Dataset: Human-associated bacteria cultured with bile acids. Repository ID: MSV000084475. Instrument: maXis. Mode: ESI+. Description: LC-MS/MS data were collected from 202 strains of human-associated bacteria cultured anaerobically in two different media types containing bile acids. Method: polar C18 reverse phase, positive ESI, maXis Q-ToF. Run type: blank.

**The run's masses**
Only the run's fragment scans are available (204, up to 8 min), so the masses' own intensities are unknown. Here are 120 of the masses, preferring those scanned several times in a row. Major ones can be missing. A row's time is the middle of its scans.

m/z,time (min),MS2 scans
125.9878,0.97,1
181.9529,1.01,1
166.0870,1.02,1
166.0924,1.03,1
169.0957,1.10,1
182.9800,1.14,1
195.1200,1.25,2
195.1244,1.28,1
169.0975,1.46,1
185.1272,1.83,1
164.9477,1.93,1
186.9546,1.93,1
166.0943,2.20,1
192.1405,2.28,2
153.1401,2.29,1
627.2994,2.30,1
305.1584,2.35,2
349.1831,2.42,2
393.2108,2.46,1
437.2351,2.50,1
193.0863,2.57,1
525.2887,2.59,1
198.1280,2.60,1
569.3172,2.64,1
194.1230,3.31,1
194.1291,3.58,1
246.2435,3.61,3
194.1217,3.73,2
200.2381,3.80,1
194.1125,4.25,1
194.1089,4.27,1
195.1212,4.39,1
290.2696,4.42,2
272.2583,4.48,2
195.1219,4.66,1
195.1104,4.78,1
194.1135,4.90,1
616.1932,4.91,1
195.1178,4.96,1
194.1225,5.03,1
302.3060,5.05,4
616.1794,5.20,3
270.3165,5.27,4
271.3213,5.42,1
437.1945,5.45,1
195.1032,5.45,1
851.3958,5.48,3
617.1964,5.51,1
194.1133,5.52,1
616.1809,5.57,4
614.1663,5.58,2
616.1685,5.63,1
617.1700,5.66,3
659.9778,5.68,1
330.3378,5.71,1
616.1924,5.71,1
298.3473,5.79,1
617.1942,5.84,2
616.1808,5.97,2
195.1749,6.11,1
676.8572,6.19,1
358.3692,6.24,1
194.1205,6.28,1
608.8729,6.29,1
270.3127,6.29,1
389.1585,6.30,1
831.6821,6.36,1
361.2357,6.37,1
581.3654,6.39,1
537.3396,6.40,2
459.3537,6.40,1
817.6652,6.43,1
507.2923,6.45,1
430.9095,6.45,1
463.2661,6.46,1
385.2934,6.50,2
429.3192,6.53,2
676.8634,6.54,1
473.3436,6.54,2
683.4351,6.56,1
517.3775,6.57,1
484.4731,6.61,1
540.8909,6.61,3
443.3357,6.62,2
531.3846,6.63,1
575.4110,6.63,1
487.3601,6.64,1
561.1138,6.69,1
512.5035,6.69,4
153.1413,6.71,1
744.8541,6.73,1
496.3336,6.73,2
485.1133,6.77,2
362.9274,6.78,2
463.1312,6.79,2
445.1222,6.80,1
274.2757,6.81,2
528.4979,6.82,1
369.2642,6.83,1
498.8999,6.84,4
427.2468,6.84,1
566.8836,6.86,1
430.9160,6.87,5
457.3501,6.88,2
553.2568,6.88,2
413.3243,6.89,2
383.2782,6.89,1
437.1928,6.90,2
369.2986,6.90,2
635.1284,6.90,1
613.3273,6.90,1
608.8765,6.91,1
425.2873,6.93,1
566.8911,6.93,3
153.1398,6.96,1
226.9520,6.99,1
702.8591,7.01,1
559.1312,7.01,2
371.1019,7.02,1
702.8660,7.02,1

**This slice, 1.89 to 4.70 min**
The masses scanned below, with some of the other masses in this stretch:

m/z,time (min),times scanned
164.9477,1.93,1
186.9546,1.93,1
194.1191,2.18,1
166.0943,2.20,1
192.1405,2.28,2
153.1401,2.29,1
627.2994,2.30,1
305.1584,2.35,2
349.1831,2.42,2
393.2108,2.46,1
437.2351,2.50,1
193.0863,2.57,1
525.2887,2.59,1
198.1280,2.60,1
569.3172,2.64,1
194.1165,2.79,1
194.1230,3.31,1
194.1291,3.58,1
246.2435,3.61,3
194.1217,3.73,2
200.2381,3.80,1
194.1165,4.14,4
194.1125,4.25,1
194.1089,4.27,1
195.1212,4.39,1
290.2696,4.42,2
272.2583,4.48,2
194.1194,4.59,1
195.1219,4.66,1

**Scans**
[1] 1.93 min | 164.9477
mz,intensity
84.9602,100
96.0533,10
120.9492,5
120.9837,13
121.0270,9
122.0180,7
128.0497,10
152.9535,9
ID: Likely inorganic or metal-containing ion.

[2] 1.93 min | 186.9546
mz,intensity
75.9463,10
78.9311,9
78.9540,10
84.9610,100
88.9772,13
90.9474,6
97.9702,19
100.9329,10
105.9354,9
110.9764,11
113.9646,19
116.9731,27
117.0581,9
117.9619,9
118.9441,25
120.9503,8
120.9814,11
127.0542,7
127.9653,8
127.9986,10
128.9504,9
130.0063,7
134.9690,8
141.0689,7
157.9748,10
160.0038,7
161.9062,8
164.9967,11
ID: Likely inorganic or metal-containing ion.

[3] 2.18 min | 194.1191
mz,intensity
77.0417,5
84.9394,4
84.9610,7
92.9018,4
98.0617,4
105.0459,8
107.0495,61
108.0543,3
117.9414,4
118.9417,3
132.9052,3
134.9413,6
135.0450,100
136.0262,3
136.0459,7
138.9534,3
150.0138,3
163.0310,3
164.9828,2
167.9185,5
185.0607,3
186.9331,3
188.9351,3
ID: Neutral losses: C3H9N to 135.0450. Small ions: 107.0495 C7H7O+. No formula scored well. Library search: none.

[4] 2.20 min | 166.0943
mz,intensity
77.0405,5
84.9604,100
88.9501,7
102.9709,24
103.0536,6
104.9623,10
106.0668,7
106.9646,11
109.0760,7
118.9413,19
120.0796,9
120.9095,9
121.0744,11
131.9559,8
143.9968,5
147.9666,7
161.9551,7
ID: No formula scored well. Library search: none.

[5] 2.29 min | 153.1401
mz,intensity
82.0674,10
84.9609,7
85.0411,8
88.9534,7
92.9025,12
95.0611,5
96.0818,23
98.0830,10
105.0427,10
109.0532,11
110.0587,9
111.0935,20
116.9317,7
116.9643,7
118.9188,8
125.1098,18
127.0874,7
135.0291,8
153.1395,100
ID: Neutral losses: C2H4 to 125.1098, C3H6 to 111.0935. Small ions: 95.0611 C5H7N2+. No formula scored well. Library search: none.

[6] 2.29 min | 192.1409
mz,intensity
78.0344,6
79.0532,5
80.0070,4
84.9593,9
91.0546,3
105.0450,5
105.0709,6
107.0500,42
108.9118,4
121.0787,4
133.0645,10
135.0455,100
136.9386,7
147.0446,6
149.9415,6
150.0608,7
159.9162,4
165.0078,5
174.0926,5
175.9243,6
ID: Small ions: 107.0500 C7H7O+, 78.0344 C5H4N+. No formula scored well. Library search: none.

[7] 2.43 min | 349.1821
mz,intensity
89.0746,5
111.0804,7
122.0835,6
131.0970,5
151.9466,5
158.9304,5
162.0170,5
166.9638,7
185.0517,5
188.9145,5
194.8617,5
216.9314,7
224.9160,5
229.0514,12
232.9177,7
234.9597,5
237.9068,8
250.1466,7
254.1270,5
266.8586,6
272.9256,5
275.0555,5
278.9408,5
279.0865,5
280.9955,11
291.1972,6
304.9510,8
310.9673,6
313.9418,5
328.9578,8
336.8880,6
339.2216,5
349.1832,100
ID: Best ion formula, uncertain: C18H23F2N4O+. This scan alone may not settle the call.

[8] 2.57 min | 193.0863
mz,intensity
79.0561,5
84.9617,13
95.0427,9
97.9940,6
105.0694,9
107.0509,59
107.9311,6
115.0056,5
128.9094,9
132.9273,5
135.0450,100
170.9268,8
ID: Ion formula C11H13O3+; adduct and structure open. This scan alone may not settle the call.
Assigned peaks: 105.0694: C8H9+ loss of C3H4O3; 135.0450: C8H7O2+ loss of C3H6O
Possible structures for C11H12O3 [M+H]+ (probability): Piperonyl acetone, CC(=O)CCc1ccc2c(c1)OCO2 0.25; 2,2-dimethyl-4H-1,3-benzodioxine-6-carbaldehyde, CC1(C)OCc2cc(C=O)ccc2O1 0.03; 2,2-dimethyl-5-phenyl-1,3-dioxolan-4-one, CC1(C)OC(=O)C(c2ccccc2)O1 0.03; something else 0.69

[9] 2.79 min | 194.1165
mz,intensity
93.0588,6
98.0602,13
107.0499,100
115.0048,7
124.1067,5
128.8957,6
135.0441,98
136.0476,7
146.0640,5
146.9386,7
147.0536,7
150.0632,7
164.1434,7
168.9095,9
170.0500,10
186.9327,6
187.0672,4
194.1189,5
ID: Ion formula C11H16NO2+; adduct and structure open. This scan alone may not settle the call.
Assigned peaks: 98.0602: C5H8NO+ loss of C6H8O; 107.0499: C7H7O+ loss of C4H9NO; 135.0441: C8H7O2+ loss of C3H9N; 194.1189: precursor

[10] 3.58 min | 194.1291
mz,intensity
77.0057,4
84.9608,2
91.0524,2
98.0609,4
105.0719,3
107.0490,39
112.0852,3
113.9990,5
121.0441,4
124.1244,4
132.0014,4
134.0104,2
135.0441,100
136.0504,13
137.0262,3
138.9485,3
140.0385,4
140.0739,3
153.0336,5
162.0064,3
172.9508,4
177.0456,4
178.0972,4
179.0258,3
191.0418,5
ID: Best ion formula, uncertain: C10H16N3O+. This spectrum alone may not be enough to confirm it.

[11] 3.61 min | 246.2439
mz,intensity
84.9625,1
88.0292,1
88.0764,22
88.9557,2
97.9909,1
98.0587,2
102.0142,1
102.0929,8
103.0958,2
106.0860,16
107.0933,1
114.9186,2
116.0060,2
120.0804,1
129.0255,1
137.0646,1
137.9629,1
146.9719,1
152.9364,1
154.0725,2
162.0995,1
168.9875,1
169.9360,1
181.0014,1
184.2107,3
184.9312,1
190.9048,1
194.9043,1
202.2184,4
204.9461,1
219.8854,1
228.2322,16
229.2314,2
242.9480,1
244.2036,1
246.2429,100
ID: Ion formula C14H32NO2+; adduct and structure open. This scan alone may not settle the call.
Assigned peaks: 88.0764: C4H10NO+ loss of C10H22O; 106.0860: C4H12NO2+ loss of C10H20; 228.2322: C14H30NO+ loss of H2O; 246.2429: precursor

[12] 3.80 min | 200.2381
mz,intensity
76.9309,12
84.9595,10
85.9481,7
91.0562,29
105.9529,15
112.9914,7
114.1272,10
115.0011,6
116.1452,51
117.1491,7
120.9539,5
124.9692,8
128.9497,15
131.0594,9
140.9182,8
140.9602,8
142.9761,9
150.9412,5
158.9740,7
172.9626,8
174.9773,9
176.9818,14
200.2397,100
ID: Small ions: 114.1272 C7H16N+. No formula scored well. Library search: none.

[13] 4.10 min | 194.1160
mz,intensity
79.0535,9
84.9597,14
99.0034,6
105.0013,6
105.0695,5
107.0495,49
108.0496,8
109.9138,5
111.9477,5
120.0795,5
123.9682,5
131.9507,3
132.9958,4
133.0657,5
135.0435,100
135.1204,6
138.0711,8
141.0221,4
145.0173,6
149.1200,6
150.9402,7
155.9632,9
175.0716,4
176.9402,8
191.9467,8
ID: Neutral losses: C3H9N to 135.0435. Small ions: 107.0495 C7H7O+, 105.0695 C8H9+, 79.0535 C6H7+. No formula scored well. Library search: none.

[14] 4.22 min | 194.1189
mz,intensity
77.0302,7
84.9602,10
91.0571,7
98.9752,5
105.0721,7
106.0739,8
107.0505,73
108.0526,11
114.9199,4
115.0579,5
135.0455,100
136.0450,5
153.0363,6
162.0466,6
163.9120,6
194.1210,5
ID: Ion formula C11H16NO2+; adduct and structure open. This scan alone may not settle the call.

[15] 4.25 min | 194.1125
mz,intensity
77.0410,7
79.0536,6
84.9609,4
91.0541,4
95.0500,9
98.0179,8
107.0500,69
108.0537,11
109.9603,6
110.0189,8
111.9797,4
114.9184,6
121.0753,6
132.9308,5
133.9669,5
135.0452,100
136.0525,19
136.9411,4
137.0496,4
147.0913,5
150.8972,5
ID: No formula scored well. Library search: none.

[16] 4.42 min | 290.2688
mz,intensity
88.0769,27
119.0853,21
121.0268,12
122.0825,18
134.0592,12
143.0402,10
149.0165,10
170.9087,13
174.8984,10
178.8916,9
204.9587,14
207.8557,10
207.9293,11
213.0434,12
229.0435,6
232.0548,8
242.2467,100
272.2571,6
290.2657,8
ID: Ion C16H36NO3+, likely [M+H]+ of C16H35NO3; structure open.

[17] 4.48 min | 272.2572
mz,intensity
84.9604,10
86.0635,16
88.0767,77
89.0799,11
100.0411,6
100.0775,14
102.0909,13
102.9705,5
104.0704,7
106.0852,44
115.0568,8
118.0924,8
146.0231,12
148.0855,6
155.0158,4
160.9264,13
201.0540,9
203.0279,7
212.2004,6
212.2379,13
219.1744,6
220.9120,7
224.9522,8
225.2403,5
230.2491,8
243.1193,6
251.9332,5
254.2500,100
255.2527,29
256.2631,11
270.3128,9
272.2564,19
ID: Appears at about the same time as scan 16, and together they fit one molecule, C16H35NO3, as [M+H]+ there and [M+H-H2O]+ here. That would make the ion C16H34NO2+.

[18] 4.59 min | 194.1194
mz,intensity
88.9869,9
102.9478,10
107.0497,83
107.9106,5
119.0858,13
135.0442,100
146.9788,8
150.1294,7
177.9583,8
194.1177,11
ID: Small ions: 119.0858 C9H11+, 107.0497 C7H7O+. No formula scored well. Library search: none.

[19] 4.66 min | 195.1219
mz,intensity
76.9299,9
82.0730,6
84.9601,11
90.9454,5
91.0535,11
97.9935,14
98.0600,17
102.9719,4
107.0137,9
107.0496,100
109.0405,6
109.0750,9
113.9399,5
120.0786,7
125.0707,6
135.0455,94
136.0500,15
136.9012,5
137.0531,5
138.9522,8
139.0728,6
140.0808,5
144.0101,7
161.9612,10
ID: Best ion formula, uncertain: C11H16NO2+. What was isolated is the M+1 isotope of that ion.

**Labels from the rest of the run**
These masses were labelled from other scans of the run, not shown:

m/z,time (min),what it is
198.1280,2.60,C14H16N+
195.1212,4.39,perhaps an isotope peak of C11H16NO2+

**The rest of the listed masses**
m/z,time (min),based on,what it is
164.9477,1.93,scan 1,probably an inorganic or metal-containing ion
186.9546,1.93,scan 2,probably an inorganic or metal-containing ion
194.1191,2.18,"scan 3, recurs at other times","unassigned (perhaps background, or a peak's tail)"
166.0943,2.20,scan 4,unassigned
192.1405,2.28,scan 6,unassigned
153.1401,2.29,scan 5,unassigned
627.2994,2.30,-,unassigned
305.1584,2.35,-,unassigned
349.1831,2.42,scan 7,tentatively C18H23F2N4O+
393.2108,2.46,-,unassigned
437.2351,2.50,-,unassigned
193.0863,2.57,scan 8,probably C11H13O3+
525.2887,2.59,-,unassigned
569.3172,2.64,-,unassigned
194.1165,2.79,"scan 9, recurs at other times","probably C11H16NO2+ (perhaps background, or a peak's tail)"
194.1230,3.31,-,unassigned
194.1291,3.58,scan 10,tentatively C10H16N3O+
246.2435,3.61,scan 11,probably C14H32NO2+
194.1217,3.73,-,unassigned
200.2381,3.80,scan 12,unassigned
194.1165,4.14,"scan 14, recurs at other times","probably C11H16NO2+ (perhaps background, or a peak's tail)"
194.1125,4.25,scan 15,unassigned
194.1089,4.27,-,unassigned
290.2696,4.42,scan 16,probably C16H35NO3 [M+H]+
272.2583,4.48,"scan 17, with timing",probably [M+H-H2O]+ of the molecule that gives 290.2696 (C16H35NO3)
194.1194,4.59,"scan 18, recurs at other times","unassigned (perhaps background, or a peak's tail)"
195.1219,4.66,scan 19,perhaps an isotope peak of C11H16NO2+

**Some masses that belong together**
- At 4.42 min, 2 masses probably come from one molecule, C16H35NO3: 290.2696 [M+H]+ and 272.2583 [M+H-H2O]+.